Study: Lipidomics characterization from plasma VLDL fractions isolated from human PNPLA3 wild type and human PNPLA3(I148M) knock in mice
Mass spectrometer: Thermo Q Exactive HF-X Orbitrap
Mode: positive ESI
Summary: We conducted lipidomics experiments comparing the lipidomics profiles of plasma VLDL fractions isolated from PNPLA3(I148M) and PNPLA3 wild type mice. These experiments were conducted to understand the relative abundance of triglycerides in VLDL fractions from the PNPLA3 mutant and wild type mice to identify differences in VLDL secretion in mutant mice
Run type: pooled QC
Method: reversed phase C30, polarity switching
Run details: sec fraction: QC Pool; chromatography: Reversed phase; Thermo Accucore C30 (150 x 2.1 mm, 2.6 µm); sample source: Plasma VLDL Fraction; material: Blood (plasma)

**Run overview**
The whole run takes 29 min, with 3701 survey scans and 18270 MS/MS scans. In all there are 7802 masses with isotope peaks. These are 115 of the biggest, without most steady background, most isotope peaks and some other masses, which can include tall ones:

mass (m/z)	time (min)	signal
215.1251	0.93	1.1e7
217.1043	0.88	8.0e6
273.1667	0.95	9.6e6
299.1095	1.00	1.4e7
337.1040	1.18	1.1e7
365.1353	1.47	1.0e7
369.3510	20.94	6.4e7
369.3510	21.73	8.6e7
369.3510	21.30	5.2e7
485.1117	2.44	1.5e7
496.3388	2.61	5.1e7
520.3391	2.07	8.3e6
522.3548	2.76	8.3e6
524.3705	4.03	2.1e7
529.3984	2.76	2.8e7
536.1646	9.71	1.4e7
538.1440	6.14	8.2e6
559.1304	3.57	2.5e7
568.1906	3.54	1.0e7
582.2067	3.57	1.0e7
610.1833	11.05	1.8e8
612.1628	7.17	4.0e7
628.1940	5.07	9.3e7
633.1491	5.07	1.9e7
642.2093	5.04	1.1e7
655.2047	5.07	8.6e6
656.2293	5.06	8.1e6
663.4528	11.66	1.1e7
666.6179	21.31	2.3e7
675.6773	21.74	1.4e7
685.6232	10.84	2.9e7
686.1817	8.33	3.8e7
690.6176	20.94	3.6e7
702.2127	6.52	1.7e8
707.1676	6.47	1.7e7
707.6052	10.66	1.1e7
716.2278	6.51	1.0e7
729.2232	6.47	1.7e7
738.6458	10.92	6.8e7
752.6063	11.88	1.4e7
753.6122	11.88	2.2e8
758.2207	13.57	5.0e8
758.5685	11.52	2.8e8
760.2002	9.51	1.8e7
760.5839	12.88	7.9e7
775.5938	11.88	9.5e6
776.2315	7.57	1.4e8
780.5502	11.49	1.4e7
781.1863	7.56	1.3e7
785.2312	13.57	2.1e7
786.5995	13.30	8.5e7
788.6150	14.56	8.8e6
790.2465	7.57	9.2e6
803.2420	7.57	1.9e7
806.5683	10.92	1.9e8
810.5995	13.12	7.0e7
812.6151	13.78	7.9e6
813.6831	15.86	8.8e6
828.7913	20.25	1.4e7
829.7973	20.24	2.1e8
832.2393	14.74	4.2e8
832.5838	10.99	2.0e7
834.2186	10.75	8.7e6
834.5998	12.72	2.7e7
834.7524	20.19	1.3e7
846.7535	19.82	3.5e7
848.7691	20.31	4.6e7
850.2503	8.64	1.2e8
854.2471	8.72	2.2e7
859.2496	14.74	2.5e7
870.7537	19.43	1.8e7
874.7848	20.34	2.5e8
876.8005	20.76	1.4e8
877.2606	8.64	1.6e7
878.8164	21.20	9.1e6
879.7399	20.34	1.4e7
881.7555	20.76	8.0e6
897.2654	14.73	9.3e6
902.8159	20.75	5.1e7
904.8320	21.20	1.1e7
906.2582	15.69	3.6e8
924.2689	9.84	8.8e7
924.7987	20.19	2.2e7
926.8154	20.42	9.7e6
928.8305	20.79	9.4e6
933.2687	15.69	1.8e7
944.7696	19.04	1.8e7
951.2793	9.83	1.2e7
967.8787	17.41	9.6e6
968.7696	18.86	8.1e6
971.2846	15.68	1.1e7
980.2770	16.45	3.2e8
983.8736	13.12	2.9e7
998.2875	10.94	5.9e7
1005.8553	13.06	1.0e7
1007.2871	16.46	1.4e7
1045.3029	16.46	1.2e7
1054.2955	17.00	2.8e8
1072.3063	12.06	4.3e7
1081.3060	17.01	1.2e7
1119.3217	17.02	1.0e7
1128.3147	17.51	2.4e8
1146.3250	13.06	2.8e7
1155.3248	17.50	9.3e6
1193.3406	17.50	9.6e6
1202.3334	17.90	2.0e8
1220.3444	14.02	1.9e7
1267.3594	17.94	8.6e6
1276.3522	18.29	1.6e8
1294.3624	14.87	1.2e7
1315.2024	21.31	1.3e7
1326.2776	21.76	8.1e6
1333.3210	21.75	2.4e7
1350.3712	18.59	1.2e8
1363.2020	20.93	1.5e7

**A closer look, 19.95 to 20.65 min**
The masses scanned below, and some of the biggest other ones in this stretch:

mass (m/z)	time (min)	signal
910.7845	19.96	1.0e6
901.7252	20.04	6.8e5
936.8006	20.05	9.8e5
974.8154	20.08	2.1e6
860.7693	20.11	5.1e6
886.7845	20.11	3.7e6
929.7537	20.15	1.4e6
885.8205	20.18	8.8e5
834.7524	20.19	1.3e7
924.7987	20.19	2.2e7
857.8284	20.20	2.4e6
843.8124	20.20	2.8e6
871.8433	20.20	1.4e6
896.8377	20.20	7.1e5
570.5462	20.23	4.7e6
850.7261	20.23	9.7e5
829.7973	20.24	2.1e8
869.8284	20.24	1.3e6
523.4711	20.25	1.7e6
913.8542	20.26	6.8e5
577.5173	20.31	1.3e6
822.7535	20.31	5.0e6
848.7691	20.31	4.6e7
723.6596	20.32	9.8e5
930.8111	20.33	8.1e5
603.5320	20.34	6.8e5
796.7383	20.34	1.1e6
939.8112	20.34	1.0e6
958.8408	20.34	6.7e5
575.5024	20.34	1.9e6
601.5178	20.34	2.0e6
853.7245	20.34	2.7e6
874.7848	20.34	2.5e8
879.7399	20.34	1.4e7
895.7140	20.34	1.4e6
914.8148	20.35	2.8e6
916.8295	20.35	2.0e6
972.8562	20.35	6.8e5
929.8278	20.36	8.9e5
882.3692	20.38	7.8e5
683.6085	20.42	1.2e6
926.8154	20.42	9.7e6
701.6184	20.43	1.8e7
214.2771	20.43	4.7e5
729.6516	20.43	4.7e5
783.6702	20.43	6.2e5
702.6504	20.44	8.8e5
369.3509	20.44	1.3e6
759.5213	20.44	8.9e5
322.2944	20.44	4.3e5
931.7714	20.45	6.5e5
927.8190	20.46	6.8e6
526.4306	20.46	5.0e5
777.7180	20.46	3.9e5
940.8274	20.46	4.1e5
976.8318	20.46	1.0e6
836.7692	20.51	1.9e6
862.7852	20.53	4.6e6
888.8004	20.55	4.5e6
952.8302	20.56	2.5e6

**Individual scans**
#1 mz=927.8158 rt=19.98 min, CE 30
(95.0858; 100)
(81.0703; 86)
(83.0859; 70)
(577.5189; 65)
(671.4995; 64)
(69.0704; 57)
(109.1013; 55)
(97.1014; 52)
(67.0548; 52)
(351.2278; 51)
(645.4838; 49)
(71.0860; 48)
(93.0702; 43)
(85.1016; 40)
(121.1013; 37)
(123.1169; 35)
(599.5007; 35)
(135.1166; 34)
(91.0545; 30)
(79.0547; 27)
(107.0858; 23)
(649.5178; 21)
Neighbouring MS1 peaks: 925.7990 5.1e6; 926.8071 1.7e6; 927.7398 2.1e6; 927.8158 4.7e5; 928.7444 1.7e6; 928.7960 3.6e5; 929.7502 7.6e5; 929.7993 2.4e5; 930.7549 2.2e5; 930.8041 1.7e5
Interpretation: Low-mass fragments fit 135.1166 C10H15+, 123.1169 C9H15+, 121.1013 C9H13+, 109.1013 C8H13+, 107.0858 C8H11+, 97.1014 C7H13+, 95.0858 C7H11+, 93.0702 C7H9+, 91.0545 C7H7+, 85.1016 C6H13+, 83.0859 C6H11+, 81.0703 C6H9+, 79.0547 C6H7+, 71.0860 C5H11+, 69.0704 C5H9+, 67.0548 C5H7+. Often a marker: 91.0545 (benzyl or tropylium); isomers are possible. The spectrum may be mixed.

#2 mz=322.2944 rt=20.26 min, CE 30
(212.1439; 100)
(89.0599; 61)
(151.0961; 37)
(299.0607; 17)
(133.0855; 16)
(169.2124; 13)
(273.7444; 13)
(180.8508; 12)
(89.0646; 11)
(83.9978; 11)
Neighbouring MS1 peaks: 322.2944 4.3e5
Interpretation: The ion is C17H40NO4+. This scan alone may not settle the call. Some main peaks are unassigned, so the spectrum may be mixed.

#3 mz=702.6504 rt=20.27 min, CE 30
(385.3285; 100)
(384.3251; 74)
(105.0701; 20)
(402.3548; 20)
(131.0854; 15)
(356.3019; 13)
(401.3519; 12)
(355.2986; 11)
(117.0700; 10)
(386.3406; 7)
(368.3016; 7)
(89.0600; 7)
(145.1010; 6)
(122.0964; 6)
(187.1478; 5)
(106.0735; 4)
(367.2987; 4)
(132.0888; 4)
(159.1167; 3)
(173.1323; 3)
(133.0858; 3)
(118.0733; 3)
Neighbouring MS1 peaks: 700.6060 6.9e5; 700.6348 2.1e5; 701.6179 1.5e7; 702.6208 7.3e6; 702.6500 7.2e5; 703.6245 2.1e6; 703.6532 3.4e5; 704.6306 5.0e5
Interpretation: Low-mass fragments fit 145.1010 C11H13+, 131.0854 C10H11+, 122.0964 C8H12N+, 117.0700 C9H9+, 105.0701 C8H9+, 89.0600 C4H9O2+. The spectrum may be mixed.

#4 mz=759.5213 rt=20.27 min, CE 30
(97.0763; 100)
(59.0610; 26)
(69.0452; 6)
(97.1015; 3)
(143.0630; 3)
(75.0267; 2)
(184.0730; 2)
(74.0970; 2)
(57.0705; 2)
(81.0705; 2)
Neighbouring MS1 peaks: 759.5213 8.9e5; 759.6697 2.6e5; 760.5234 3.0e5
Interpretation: Low-mass fragments fit 97.0763 C5H9N2+, 69.0452 C3H5N2+.

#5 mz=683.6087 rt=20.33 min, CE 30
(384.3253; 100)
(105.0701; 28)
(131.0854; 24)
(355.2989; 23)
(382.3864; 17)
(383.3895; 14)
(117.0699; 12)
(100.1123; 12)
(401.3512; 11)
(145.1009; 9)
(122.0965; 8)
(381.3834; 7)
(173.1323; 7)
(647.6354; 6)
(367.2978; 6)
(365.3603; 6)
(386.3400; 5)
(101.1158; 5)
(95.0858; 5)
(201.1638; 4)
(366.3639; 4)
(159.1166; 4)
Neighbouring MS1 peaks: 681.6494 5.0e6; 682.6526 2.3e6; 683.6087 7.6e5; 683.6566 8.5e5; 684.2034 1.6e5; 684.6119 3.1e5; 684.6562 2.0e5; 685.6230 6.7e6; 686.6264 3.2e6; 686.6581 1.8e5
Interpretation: Low-mass fragments fit 173.1323 C13H17+, 145.1009 C11H13+, 131.0854 C10H11+, 122.0965 C8H12N+, 117.0699 C9H9+, 105.0701 C8H9+, 100.1123 C6H14N+. The spectrum may be mixed.

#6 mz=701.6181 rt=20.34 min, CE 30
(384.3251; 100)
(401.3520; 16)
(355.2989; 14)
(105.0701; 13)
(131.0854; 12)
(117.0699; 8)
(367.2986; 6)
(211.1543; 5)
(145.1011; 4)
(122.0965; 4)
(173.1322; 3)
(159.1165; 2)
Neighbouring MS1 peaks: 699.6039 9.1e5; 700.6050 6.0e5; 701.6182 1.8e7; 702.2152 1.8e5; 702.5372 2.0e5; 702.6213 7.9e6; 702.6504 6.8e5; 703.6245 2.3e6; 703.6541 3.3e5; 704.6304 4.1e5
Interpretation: Best ion formula, uncertain: C44H81N2O4+.

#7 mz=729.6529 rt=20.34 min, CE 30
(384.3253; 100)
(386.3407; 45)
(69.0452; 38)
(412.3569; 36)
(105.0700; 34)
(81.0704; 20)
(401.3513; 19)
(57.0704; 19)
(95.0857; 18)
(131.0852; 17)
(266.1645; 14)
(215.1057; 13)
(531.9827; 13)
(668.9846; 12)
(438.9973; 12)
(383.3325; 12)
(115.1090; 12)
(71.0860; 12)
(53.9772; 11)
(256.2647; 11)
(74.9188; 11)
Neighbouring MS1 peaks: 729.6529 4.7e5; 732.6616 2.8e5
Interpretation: Low-mass fragments fit 131.0852 C10H11+, 105.0700 C8H9+, 95.0857 C7H11+, 81.0704 C6H9+, 71.0860 C5H11+, 69.0452 C3H5N2+, 57.0704 C4H9+.

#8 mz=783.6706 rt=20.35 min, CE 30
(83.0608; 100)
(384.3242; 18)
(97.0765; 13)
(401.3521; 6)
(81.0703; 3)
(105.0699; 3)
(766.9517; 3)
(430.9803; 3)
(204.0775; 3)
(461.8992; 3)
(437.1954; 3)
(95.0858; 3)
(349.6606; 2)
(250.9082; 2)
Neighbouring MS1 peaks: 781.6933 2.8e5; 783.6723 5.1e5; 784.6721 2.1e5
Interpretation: Low-mass fragments fit 97.0765 C5H9N2+, 83.0608 C4H7N2+.

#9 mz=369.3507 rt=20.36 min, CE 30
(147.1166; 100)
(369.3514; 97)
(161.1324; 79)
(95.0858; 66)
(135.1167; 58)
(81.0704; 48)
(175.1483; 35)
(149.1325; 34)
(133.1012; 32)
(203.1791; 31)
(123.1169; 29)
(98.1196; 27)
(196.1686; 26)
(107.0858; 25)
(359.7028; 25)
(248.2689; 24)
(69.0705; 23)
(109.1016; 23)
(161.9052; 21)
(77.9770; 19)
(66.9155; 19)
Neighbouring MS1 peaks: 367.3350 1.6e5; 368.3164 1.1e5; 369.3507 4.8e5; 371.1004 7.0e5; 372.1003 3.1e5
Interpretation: Tentatively 5-beta-cholestan-3-beta,6-beta-diol, CC(C)CCCC(C)C1CCC2C3CC(O)C4CC(O)CCC4(C)C3CCC12C or a related isomer (C27H48O2, [M+H-2H2O]+). Estimated probability 0.65. Class: Steroids and steroid derivatives.
Peak formulas, by exact mass: 369.3514 C27H45+ (precursor) | 203.1791 C15H23+ | 175.1483 C13H19+ | 161.1324 C12H17+ | 149.1325 C11H17+ | 147.1166 C11H15+ | 135.1167 C10H15+ | 133.1012 C10H13+ | 123.1169 C9H15+ | 109.1016 C8H13+ | 107.0858 C8H11+ | 95.0858 C7H11+ | 81.0704 C6H9+ | 69.0705 C5H9+

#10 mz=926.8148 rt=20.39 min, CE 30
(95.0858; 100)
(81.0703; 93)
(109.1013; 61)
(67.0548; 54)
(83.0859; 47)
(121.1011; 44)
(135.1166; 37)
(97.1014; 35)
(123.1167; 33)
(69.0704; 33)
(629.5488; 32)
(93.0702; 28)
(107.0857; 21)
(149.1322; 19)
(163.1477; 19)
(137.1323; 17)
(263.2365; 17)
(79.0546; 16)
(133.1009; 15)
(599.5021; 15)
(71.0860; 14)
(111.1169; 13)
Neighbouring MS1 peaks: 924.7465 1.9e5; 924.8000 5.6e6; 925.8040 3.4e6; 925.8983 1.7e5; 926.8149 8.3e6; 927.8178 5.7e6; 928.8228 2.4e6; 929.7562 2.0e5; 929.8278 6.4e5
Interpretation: triacylglycerol; TG 56:5; C59H104O6; [M+NH4]+.
Peak formulas, by exact mass: 599.5021 C39H67O4+ | 263.2365 C18H31O+ | 163.1477 C12H19+ | 149.1322 C11H17+ | 137.1323 C10H17+ | 135.1166 C10H15+ | 133.1009 C10H13+ | 123.1167 C9H15+ | 121.1011 C9H13+ | 111.1169 C8H15+ | 109.1013 C8H13+ | 107.0857 C8H11+ | 97.1014 C7H13+ | 95.0858 C7H11+ | 93.0702 C7H9+ | 83.0859 C6H11+ | 81.0703 C6H9+ | 79.0546 C6H7+ | 71.0860 C5H11+ | 69.0704 C5H9+ | 67.0548 C5H7+

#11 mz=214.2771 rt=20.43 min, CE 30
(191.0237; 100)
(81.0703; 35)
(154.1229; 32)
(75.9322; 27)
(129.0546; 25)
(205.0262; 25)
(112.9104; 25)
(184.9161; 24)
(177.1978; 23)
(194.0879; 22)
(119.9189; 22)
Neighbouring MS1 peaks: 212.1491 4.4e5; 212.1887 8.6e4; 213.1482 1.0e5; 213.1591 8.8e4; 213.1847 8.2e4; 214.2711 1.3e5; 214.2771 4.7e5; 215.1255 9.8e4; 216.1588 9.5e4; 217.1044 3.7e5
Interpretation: No confident match or formula.

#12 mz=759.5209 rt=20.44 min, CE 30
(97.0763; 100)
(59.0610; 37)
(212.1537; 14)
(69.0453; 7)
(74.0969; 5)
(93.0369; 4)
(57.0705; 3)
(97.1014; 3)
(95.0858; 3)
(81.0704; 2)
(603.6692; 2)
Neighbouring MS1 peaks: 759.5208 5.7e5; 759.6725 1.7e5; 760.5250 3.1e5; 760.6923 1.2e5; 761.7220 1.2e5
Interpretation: Low-mass fragments fit 97.0763 C5H9N2+, 69.0453 C3H5N2+.

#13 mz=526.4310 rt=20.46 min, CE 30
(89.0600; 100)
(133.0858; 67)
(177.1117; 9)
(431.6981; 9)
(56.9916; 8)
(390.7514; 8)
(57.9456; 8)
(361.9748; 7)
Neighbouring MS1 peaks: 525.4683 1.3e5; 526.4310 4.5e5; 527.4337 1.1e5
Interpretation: Ion C27H60NO8+, likely [M+NH4]+ of C27H56O8; structure open. Estimated probability 0.94. Class: Organooxygen compounds.
Chance of each structure for C27H56O8 [M+NH4]+: CCCCCCCCCCCCCOCCOCCOCCOCCOCCOCCOCCO (0.19) | CCCCCCCCCCCC(C)OCCOCCOCCOCCOCCOCCOCCO (in silico) (0.10) | something else (0.71)

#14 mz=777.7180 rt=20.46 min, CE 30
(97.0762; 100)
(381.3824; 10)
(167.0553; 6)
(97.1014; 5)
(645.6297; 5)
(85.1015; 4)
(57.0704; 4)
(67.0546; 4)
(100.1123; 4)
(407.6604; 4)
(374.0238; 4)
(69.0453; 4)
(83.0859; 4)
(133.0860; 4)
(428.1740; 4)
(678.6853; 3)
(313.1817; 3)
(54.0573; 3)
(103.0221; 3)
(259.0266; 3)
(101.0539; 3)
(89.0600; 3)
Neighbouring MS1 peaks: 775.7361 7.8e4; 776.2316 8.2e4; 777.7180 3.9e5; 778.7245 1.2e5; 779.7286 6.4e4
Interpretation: Low-mass fragments fit 97.1014 C7H13+, 97.0762 C5H9N2+.

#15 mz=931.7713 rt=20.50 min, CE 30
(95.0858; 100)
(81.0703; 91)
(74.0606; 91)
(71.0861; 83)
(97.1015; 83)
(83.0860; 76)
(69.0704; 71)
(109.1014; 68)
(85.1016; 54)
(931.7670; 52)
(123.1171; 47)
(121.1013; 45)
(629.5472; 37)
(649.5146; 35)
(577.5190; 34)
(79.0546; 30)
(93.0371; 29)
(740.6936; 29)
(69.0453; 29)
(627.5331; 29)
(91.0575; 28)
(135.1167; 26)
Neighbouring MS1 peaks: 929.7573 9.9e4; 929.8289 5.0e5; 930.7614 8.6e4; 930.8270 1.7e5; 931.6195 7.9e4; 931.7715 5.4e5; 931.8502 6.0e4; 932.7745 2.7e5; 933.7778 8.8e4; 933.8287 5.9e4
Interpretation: Elutes with scan 10, and the two masses fit one molecule, C59H104O6, as [M+NH4]+ there and [M+Na]+ here. From this scan alone: Low-mass fragments fit 135.1167 C10H15+, 123.1171 C9H15+, 121.1013 C9H13+, 109.1014 C8H13+, 97.1015 C7H13+, 95.0858 C7H11+, 85.1016 C6H13+, 83.0860 C6H11+, 81.0703 C6H9+, 79.0546 C6H7+, 74.0606 C3H8NO+, 71.0861 C5H11+, 69.0704 C5H9+, 69.0453 C3H5N2+.

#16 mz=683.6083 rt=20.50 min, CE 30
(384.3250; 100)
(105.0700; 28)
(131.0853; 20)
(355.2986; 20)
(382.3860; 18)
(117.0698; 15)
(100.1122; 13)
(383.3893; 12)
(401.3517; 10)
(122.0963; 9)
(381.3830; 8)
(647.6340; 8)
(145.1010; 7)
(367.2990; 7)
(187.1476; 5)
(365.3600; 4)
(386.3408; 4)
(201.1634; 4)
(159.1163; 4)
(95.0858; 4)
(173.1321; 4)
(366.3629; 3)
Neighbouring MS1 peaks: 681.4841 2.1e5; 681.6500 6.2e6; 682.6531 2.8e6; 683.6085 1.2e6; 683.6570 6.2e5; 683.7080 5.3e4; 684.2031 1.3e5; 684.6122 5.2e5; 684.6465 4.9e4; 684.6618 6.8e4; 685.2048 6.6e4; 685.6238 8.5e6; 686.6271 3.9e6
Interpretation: Low-mass fragments fit 145.1010 C11H13+, 131.0853 C10H11+, 122.0963 C8H12N+, 117.0698 C9H9+, 105.0700 C8H9+, 100.1122 C6H14N+.

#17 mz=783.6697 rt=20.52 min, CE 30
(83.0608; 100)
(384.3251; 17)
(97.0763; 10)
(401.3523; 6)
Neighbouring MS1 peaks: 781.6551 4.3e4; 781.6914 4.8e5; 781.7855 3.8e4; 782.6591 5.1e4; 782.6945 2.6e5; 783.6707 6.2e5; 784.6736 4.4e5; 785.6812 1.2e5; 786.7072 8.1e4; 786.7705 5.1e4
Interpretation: Low-mass fragments fit 97.0763 C5H9N2+, 83.0608 C4H7N2+.

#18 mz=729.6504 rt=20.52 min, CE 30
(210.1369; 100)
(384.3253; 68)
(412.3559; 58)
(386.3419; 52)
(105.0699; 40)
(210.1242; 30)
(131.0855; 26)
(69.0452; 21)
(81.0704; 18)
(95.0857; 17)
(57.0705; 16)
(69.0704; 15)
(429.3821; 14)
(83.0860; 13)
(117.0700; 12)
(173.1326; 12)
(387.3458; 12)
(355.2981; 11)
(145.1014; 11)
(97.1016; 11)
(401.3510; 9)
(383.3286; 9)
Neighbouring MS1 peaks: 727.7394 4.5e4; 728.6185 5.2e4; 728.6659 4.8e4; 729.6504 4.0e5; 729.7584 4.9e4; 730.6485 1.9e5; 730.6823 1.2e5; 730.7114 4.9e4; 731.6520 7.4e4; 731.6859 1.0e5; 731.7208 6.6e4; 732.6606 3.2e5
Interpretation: Ranked ion formulas (unconfirmed): C46H85N2O4+ 0.32. Low-mass fragments fit 173.1326 C13H17+, 145.1014 C11H13+, 131.0855 C10H11+, 117.0700 C9H9+, 105.0699 C8H9+, 97.1016 C7H13+, 95.0857 C7H11+, 83.0860 C6H11+, 81.0704 C6H9+, 69.0704 C5H9+, 69.0452 C3H5N2+.

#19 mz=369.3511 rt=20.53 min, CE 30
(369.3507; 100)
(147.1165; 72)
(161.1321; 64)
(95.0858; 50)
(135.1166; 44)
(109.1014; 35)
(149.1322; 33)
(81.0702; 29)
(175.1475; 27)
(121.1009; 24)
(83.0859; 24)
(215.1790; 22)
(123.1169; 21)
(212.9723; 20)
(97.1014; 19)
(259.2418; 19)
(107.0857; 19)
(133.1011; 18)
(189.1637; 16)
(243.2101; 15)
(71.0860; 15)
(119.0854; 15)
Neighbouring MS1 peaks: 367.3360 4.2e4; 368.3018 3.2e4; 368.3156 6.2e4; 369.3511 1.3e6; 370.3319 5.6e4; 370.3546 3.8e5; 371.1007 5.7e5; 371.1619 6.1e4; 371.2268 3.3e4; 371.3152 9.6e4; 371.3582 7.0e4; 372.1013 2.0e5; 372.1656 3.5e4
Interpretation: Tentatively 5-beta-cholestan-3-beta,6-beta-diol, CC(C)CCCC(C)C1CCC2C3CC(O)C4CC(O)CCC4(C)C3CCC12C or a related isomer (C27H48O2, [M+H-2H2O]+). Estimated probability 0.68. Class: Steroids and steroid derivatives.
Peak formulas, by exact mass: 369.3507 C27H45+ (precursor) | 259.2418 C19H31+ | 243.2101 C18H27+ | 215.1790 C16H23+ | 189.1637 C14H21+ | 175.1475 C13H19+ | 161.1321 C12H17+ | 149.1322 C11H17+ | 147.1165 C11H15+ | 135.1166 C10H15+ | 133.1011 C10H13+ | 123.1169 C9H15+ | 121.1009 C9H13+ | 119.0854 C9H11+ | 109.1014 C8H13+ | 107.0857 C8H11+ | 97.1014 C7H13+ | 95.0858 C7H11+ | 83.0859 C6H11+ | 81.0702 C6H9+ | 71.0860 C5H11+

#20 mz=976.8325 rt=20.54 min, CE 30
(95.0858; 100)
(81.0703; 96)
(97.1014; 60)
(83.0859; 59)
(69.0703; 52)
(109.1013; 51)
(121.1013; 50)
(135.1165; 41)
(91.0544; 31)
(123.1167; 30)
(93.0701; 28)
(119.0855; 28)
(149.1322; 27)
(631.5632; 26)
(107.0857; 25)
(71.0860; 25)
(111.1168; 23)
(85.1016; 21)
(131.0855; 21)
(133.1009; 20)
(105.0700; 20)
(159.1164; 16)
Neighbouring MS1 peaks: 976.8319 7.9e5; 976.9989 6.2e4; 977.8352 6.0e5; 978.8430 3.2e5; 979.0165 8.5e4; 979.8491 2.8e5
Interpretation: Ion C63H110NO6+, likely [M+NH4]+ of C63H106O6; structure open. Estimated probability 0.93. Class: Glycerolipids.
Peak formulas, by exact mass: 159.1164 C12H15+ | 149.1322 C11H17+ | 135.1165 C10H15+ | 133.1009 C10H13+ | 131.0855 C10H11+ | 123.1167 C9H15+ | 121.1013 C9H13+ | 119.0855 C9H11+ | 111.1168 C8H15+ | 109.1013 C8H13+ | 107.0857 C8H11+ | 105.0700 C8H9+ | 97.1014 C7H13+ | 95.0858 C7H11+ | 93.0701 C7H9+ | 91.0544 C7H7+ | 85.1016 C6H13+ | 83.0859 C6H11+ | 81.0703 C6H9+ | 71.0860 C5H11+ | 69.0703 C5H9+

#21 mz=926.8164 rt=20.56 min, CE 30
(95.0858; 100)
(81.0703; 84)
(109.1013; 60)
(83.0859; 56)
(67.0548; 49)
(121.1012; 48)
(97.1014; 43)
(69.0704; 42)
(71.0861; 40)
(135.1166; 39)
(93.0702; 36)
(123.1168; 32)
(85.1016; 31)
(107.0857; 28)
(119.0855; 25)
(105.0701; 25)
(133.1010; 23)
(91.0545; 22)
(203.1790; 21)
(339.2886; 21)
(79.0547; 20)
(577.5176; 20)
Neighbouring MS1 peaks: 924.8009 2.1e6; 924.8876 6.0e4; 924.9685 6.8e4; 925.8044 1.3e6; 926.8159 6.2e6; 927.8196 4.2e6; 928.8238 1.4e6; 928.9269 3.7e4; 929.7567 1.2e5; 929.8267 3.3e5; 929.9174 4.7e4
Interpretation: Best ion formula, uncertain: C59H108NO6+.
Peak formulas, by exact mass: 203.1790 C15H23+ | 135.1166 C10H15+ | 133.1010 C10H13+ | 123.1168 C9H15+ | 121.1012 C9H13+ | 119.0855 C9H11+ | 109.1013 C8H13+ | 107.0857 C8H11+ | 105.0701 C8H9+ | 97.1014 C7H13+ | 95.0858 C7H11+ | 93.0702 C7H9+ | 91.0545 C7H7+ | 85.1016 C6H13+ | 83.0859 C6H11+ | 81.0703 C6H9+ | 79.0547 C6H7+ | 71.0861 C5H11+ | 69.0704 C5H9+ | 67.0548 C5H7+

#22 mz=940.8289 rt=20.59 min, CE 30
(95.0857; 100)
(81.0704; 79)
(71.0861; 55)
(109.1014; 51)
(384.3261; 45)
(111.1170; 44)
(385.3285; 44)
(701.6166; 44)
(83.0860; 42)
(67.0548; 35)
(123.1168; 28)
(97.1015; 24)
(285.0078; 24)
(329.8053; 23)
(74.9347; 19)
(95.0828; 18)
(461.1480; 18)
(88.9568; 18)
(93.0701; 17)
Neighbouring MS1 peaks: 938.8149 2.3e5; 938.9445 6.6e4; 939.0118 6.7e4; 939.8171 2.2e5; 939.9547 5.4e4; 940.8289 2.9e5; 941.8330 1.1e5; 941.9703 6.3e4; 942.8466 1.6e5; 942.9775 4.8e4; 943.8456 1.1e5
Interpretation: Low-mass fragments fit 123.1168 C9H15+, 111.1170 C8H15+, 109.1014 C8H13+, 97.1015 C7H13+, 95.0857 C7H11+, 93.0701 C7H9+, 83.0860 C6H11+, 81.0704 C6H9+, 71.0861 C5H11+.

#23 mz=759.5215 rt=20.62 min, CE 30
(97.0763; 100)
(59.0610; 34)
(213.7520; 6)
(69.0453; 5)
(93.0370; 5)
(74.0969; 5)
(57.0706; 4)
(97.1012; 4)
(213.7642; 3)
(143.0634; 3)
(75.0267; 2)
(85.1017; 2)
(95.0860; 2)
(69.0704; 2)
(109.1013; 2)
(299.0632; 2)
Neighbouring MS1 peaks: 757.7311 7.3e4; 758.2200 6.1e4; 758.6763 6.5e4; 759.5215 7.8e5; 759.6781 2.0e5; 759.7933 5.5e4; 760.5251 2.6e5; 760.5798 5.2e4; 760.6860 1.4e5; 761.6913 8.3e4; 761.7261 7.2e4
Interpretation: Low-mass fragments fit 97.0763 C5H9N2+, 69.0453 C3H5N2+.

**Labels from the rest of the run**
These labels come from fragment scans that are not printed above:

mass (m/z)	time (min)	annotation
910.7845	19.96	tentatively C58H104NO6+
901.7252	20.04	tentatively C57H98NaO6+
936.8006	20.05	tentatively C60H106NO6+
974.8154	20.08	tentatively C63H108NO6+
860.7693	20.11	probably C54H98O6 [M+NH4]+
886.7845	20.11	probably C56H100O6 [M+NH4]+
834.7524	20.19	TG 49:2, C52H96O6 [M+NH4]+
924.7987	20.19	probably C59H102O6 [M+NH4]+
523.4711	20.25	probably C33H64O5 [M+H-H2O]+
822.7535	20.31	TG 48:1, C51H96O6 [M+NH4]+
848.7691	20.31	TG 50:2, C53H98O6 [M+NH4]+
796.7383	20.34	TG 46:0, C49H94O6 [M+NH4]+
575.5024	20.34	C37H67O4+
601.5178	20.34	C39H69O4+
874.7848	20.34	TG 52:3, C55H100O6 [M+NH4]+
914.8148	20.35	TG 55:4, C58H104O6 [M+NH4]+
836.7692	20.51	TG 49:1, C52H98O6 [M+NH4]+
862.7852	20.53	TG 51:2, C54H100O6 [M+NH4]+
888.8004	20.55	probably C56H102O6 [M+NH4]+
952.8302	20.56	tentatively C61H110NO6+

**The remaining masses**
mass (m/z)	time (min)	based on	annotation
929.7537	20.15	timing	probably [M+Na]+ of the molecule that gives 924.7987 (C59H102O6)
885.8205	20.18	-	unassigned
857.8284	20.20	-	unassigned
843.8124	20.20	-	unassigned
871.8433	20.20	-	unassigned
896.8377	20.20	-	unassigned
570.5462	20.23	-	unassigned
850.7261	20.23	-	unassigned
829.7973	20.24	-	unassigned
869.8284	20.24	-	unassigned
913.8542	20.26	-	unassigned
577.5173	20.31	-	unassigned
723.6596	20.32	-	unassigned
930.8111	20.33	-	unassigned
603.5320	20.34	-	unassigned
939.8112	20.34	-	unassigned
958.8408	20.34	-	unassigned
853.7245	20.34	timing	probably [M+Na]+ of the molecule that gives 848.7691 (TG 50:2)
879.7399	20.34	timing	probably [M+Na]+ of the molecule that gives 874.7848 (TG 52:3)
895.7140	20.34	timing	probably [M+K]+ of the molecule that gives 874.7848 (TG 52:3)
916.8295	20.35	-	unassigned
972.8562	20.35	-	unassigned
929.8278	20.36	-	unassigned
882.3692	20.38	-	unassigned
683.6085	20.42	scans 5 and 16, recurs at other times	unassigned (perhaps background, or a peak's tail)
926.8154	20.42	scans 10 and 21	TG 56:5, C59H104O6 [M+NH4]+
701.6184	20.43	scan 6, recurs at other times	tentatively C44H81N2O4+ (perhaps background, or a peak's tail)
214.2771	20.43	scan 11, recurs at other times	unassigned (perhaps background, or a peak's tail)
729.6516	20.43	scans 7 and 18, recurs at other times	unassigned (perhaps background, or a peak's tail)
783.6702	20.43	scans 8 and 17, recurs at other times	unassigned (perhaps background, or a peak's tail)
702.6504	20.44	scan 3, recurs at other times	unassigned (perhaps background, or a peak's tail)
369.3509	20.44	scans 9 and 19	tentatively 5-beta-cholestan-3-beta,6-beta-diol or an isomer, C27H48O2 [M+H-2H2O]+
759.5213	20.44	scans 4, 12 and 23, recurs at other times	unassigned (perhaps background, or a peak's tail)
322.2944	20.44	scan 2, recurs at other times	probably C17H40NO4+ (the spectrum may be mixed) (perhaps background, or a peak's tail)
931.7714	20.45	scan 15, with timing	probably [M+Na]+ of the molecule that gives 926.8154 (TG 56:5)
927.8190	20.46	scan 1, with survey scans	probably an isotope peak of 926.8154
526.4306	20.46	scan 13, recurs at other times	probably C27H56O8 [M+NH4]+ (perhaps background, or a peak's tail)
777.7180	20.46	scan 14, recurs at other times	unassigned (perhaps background, or a peak's tail)
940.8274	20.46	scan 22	unassigned
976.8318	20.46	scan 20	probably C63H106O6 [M+NH4]+

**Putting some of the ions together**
- At 20.19 min, 2 masses probably come from one molecule, C59H102O6: 924.7987 [M+NH4]+ and 929.7537 [M+Na]+.
- At 20.31 min, 2 masses probably come from one molecule, TG 50:2 (C53H98O6): 848.7691 [M+NH4]+ and 853.7245 [M+Na]+.
- At 20.34 min, 3 masses probably come from one molecule, TG 52:3 (C55H100O6): 874.7848 [M+NH4]+, 879.7399 [M+Na]+ and 895.7140 [M+K]+.
- At 20.42 min, 2 masses probably come from one molecule, TG 56:5 (C59H104O6): 926.8154 [M+NH4]+ and 931.7714 [M+Na]+.